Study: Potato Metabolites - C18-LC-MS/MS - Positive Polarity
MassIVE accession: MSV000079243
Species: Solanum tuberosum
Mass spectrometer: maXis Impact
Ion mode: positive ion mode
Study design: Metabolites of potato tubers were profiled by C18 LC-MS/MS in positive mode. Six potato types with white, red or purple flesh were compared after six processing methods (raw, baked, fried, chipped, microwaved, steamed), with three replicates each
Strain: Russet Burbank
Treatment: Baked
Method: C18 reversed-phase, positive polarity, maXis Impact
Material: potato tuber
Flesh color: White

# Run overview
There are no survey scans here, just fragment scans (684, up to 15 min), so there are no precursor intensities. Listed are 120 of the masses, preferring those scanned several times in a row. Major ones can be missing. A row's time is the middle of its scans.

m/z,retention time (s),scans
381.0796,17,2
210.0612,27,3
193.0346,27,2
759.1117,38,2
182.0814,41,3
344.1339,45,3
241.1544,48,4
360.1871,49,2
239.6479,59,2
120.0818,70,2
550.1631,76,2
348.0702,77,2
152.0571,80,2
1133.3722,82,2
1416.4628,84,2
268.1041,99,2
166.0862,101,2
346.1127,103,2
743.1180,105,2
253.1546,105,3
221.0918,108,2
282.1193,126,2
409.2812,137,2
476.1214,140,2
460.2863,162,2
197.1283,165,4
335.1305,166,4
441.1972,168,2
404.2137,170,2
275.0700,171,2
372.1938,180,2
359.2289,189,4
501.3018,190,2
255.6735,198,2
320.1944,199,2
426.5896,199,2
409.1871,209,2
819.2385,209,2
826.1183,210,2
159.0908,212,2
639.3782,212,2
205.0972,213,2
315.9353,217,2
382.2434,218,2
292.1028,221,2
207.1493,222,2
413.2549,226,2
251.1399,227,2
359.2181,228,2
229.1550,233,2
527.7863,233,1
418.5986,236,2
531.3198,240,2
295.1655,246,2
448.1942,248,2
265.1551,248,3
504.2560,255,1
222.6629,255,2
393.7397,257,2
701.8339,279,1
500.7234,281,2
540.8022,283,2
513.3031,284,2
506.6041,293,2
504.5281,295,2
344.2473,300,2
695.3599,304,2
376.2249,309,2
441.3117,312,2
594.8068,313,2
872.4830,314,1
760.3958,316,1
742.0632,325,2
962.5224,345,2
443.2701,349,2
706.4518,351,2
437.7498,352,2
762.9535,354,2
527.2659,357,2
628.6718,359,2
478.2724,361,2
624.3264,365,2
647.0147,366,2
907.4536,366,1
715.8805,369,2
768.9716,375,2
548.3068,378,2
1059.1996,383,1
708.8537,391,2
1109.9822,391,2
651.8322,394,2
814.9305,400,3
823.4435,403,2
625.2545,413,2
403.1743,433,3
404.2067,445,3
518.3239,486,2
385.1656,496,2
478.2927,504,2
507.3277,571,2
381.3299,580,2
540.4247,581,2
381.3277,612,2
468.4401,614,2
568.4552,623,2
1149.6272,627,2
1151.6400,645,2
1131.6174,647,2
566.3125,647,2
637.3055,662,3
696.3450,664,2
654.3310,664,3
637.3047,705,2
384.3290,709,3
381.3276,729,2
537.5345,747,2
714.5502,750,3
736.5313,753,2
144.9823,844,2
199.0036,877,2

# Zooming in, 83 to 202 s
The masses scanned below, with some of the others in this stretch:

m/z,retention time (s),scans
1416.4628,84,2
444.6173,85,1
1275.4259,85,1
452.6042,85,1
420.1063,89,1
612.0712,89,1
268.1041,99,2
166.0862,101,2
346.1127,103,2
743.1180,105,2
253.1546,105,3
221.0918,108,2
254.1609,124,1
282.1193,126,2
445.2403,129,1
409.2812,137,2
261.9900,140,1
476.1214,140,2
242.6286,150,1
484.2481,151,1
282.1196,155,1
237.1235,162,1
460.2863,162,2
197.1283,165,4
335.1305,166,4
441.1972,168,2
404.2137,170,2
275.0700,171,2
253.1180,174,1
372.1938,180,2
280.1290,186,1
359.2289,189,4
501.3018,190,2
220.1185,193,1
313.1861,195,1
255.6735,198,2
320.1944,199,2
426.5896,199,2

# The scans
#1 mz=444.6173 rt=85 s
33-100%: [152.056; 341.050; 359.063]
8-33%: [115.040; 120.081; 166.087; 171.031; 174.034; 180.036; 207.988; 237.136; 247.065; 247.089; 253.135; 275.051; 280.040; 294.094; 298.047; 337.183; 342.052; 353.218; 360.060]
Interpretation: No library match. Formula: undetermined. By mass alone: 115.040 C5H7O3+.

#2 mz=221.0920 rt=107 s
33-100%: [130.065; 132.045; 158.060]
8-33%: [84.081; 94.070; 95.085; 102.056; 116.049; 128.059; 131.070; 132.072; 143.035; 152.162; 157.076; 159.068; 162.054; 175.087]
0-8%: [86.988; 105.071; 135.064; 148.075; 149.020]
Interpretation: [M+H]+ of C11H12N2O3; best candidate, uncertain: Oxindolylalanine, NC(CC1C(=O)Nc2ccccc21)C(=O)O.
Assigned peaks:
- 84.081 C5H10N+
- 95.085 C7H11+
- 116.049 C8H6N+
- 130.065 C9H8N+ loss of C2H5NO3
- 132.045 C8H6NO+ loss of C3H7NO2
- 148.075 C9H10NO+ loss of C2H3NO2
- 157.076 C10H9N2+ loss of CH2O2 + H2O
- 158.060 C10H8NO+ loss of CH5NO2
- 162.054 C9H8NO2+ loss of C2H5NO
- 175.087 C10H11N2O+ loss of CH2O2
Structure candidates for C11H12N2O3 [M+H]+, most likely first:
- Oxindolylalanine, NC(CC1C(=O)Nc2ccccc21)C(=O)O 0.64
- something else 0.36

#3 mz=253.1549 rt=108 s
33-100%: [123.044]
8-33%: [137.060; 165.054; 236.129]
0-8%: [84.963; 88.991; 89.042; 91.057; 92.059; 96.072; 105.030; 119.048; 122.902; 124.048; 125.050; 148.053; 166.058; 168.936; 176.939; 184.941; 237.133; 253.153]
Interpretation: [M+H]+ of C13H20N2O3, probably N-(4-aminobutyl)-3-(3,4-dihydroxyphenyl)propanimidic acid, NCCCCNC(=O)CCc1ccc(O)c(O)c1.
Assigned peaks:
- 119.048 C8H7O+
- 123.044 C7H7O2+ from *Cc1ccc(O)c(O)c1
- 137.060 C8H9O2+ from *CCc1ccc(O)c(O)c1
- 165.054 C9H9O3+ from *C(=O)CCc1ccc(O)c(O)c1
- 236.129 C13H18NO3+ loss of NH3
- 253.153 precursor
Structure candidates for C13H20N2O3 [M+H]+, most likely first:
- N-(4-aminobutyl)-3-(3,4-dihydroxyphenyl)propanimidic acid, NCCCCNC(=O)CCc1ccc(O)c(O)c1 0.72
- something else 0.28

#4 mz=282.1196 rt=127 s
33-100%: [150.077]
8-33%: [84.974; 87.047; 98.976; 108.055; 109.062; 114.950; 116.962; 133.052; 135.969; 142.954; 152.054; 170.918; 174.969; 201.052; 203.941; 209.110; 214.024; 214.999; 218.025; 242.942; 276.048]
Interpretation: Tentative composition C11H16N5O4+. Some main peaks are unassigned, so the spectrum may be mixed.

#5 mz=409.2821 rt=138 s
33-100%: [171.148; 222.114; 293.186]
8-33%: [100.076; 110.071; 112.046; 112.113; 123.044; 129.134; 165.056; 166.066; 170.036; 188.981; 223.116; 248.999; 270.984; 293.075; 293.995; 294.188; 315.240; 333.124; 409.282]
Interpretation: C21H37N4O4+; most likely C21H36N4O4 as [M+H]+. No structure assigned. This scan alone may not settle the call.
Assigned peaks:
- 100.076 C5H10NO+
- 110.071 C5H8N3+
- 112.113 C7H14N+
- 123.044 C7H7O2+
- 165.056 C12H7N+•
- 171.148 C9H19N2O+
- 222.114 C12H16NO3+
- 293.186 C16H25N2O3+
- 409.282 precursor
Structure candidates for C21H36N4O4 [M+H]+, most likely first:
- CC(=O)NCCCNCCCCNCCCNC(=O)CCc1ccc(O)c(O)c1 (in silico) 0.16
- something else 0.84

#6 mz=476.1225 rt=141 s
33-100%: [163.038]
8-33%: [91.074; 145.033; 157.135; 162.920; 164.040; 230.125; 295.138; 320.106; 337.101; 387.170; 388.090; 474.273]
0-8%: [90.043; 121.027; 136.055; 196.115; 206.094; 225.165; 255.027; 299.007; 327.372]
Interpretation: Tentative composition C22H22NO11+. This scan alone may not settle the call.
Assigned peaks:
- 163.038 C9H7O3+
- 388.090 C15H18NO11+ loss of C7H4

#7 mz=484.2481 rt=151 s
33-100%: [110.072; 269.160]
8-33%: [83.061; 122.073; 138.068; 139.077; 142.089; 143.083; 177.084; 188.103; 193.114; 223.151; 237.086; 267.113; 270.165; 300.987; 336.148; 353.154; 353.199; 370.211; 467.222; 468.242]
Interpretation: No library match. Formula: undetermined. Neutral losses: NH3 to 467.222. By mass alone: 83.061 C4H7N2+.

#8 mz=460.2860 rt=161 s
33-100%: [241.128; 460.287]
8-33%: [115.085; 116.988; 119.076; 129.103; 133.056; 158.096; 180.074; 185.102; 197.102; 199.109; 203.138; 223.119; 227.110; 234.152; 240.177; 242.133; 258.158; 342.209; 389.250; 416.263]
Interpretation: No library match. Formula: undetermined.

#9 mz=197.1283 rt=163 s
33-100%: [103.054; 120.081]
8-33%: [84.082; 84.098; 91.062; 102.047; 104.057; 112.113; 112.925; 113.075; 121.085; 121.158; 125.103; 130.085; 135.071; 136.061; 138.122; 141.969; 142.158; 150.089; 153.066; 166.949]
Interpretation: Tentative composition C10H17N2O2+.

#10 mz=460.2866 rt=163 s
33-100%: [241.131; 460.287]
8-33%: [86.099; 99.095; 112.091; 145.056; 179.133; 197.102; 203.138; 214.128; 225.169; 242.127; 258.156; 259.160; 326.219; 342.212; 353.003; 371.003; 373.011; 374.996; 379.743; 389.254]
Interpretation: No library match. Formula: undetermined.

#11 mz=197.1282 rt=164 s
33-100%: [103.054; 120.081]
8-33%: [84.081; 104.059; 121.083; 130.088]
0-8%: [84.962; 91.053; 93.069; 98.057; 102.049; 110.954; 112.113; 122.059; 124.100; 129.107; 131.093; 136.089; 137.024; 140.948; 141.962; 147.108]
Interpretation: [M+NH4]+ of C10H13NO2; a weak lead is Methyl l-phenylalaninate, COC(=O)C(N)Cc1ccccc1 or something close to it.
Assigned peaks:
- 84.081 C5H10N+
- 91.053 C7H7+
- 93.069 C7H9+
- 103.054 C8H7+
- 112.113 C7H14N+ loss of C3H3NO2
- 122.059 C7H8NO+ loss of C3H9NO
Structure candidates for C10H13NO2 [M+NH4]+, most likely first:
- Methyl l-phenylalaninate, COC(=O)C(N)Cc1ccccc1 0.40
- N-(2-hydroxy-2-phenylethyl)acetamide, CC(=O)NCC(O)c1ccccc1 0.04
- something else 0.56

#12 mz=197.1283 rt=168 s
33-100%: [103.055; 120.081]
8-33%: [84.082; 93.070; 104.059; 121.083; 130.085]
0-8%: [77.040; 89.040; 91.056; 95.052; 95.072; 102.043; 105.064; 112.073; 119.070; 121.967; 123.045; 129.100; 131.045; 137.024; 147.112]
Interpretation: [M+NH4]+ of C10H13NO2; a weak lead is Methyl l-phenylalaninate, COC(=O)C(N)Cc1ccccc1 or something close to it.
Assigned peaks:
- 93.070 C7H9+
- 103.055 C8H7+
Structure candidates for C10H13NO2 [M+NH4]+, most likely first:
- Methyl l-phenylalaninate, COC(=O)C(N)Cc1ccccc1 0.42
- N-(2-hydroxy-2-phenylethyl)acetamide, CC(=O)NCC(O)c1ccccc1 0.04
- something else 0.54

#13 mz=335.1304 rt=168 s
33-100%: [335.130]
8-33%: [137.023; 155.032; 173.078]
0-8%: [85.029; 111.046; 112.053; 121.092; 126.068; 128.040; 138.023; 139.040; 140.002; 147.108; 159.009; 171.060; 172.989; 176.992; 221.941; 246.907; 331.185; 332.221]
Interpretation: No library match. Formula: undetermined. Neutral losses: C6H10O5 to 173.078. By mass alone: 85.029 C4H5O2+.

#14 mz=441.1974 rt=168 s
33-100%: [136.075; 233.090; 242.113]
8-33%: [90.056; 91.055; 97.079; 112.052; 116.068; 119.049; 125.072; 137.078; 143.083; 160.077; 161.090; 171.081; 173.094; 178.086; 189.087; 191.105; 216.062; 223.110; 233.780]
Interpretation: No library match. Formula: undetermined. By mass alone: 125.072 C6H9N2O+, 91.055 C7H7+, 90.056 C3H8NO2+.

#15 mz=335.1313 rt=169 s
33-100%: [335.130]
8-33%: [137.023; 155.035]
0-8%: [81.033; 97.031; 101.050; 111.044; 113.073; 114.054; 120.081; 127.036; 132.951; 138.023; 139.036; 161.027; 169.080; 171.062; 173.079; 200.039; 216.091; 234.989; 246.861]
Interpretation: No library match. Formula: undetermined. Neutral losses: C6H10O5 to 173.079.

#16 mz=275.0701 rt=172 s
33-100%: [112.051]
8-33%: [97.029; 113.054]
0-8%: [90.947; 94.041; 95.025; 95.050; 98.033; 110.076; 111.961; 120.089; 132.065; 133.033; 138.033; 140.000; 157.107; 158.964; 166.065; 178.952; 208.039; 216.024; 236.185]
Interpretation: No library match. Formula candidates: C10H15N2O5S+ 0.10. By mass alone: 97.029 C5H5O2+.

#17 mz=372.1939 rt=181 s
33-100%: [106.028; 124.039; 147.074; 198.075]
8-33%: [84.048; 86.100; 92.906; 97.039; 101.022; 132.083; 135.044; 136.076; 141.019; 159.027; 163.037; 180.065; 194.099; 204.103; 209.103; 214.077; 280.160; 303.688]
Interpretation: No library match. Formula: undetermined. By mass alone: 141.019 C6H5O4+, 136.076 C8H10NO+, 97.039 C4H5N2O+.

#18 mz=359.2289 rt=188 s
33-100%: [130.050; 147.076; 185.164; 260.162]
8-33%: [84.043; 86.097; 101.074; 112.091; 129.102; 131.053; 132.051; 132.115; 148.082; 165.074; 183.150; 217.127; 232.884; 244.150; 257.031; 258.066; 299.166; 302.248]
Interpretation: Tentative composition C16H31N4O5+.
Assigned peaks:
- 86.097 C5H12N+
- 130.050 C5H8NO3+
- 147.076 C5H11N2O3+
- 183.150 C10H19N2O+
- 185.164 C10H21N2O+
Structure candidates for C16H30N4O5 [M+H]+, most likely first:
- Val-Ile-Gln, CCC(C)C(NC(=O)C(N)C(C)C)C(=O)NC(CCC(N)=O)C(=O)O 0.15
- Val-Leu-Gln, CC(C)CC(NC(=O)C(N)C(C)C)C(=O)NC(CCC(N)=O)C(=O)O 0.12
- Ile-Val-Gln, CCC(C)C(N)C(=O)NC(C(=O)NC(CCC(N)=O)C(=O)O)C(C)C 0.08
- Leu-Val-Gln, CC(C)CC(N)C(=O)NC(C(=O)NC(CCC(N)=O)C(=O)O)C(C)C 0.07
- something else 0.58

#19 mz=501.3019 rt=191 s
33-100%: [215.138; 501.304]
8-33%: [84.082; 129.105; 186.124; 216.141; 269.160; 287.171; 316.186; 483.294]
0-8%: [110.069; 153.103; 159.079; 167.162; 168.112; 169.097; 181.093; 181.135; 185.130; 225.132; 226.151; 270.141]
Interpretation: C22H41N6O7+; most likely C22H40N6O7 as [M+H]+. No structure assigned.
Assigned peaks:
- 153.103 C8H13N2O+
- 168.112 C8H14N3O+
- 169.097 C8H13N2O2+
- 181.093 C4H13N4O4+
- 185.130 C9H17N2O2+
- 186.124 C8H16N3O2+
- 215.138 C10H19N2O3+
- 226.151 C6H20N5O4+
- 270.141 C7H20N5O6+
- 287.171 C12H23N4O4+
- 316.186 C14H26N3O5+
- 483.294 C22H39N6O6+ loss of H2O
- 501.304 precursor

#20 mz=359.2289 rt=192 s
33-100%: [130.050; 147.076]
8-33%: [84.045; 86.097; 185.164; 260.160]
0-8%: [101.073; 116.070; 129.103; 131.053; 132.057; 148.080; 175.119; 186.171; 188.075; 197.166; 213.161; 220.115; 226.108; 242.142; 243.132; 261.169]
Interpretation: [M+H]+ of C16H30N4O5; a weak lead is Val-Ile-Gln, CCC(C)C(NC(=O)C(N)C(C)C)C(=O)NC(CCC(N)=O)C(=O)O or something close to it.
Assigned peaks:
- 84.045 C4H6NO+
- 86.097 C5H12N+
- 130.050 C5H8NO3+
- 147.076 C5H11N2O3+
- 185.164 C10H21N2O+
- 243.132 C11H19N2O4+
- 260.160 C11H22N3O4+ loss of C5H9NO

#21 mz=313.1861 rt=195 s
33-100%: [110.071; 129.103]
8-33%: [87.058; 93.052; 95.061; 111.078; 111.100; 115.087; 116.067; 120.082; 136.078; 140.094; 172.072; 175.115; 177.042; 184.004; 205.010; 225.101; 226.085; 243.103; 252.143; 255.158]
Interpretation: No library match. Formula: undetermined. By mass alone: 115.087 C5H11N2O+, 95.061 C5H7N2+.

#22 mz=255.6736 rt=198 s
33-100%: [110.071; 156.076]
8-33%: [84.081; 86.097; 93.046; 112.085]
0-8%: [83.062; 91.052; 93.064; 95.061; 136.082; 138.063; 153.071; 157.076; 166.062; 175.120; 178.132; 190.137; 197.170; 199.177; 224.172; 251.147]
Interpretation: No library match. Formula: undetermined.

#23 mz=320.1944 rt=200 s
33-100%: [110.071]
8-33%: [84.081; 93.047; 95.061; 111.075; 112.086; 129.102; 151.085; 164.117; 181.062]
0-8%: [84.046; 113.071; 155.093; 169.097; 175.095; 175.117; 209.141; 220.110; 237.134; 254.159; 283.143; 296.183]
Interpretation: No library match. Formula: undetermined. By mass alone: 113.071 C5H9N2O+, 112.086 C5H10N3+, 95.061 C5H7N2+, 84.081 C5H10N+.

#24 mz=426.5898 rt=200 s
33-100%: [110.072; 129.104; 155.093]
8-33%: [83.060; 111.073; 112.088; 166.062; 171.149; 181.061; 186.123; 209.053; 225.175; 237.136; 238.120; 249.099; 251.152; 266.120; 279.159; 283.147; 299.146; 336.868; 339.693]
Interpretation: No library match. Formula: undetermined. By mass alone: 83.060 C4H7N2+.

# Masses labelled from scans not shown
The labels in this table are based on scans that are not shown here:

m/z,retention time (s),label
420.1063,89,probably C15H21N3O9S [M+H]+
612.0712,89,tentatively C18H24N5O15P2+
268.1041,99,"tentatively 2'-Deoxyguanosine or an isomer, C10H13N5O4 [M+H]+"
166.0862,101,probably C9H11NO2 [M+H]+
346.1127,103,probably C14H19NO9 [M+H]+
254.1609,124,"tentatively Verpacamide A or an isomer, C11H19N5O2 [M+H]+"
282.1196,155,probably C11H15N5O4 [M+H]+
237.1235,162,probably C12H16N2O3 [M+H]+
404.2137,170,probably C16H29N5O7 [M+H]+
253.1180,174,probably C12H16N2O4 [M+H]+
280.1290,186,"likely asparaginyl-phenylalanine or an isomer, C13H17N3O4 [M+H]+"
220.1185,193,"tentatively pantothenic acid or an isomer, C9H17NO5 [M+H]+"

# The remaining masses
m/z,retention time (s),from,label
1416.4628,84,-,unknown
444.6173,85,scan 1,unknown
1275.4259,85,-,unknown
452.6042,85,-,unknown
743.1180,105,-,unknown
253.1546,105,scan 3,"likely N-(4-aminobutyl)-3-(3,4-dihydroxyphenyl)propanimidic acid, C13H20N2O3 [M+H]+"
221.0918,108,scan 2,"tentatively Oxindolylalanine, C11H12N2O3 [M+H]+"
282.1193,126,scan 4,tentatively C11H16N5O4+ (the spectrum may be mixed)
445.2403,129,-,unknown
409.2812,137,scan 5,probably C21H36N4O4 [M+H]+
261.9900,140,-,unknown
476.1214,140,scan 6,tentatively C22H22NO11+
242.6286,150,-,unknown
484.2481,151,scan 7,unknown
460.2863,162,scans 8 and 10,unknown
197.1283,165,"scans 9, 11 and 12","tentatively Methyl l-phenylalaninate or an isomer, C10H13NO2 [M+NH4]+"
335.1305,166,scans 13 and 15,unknown
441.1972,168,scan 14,unknown
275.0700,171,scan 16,unknown
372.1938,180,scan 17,unknown
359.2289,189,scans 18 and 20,"tentatively Val-Ile-Gln or an isomer, C16H30N4O5 [M+H]+"
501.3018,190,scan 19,probably C22H40N6O7 [M+H]+
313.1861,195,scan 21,unknown
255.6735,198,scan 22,unknown
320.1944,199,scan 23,unknown
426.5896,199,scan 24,unknown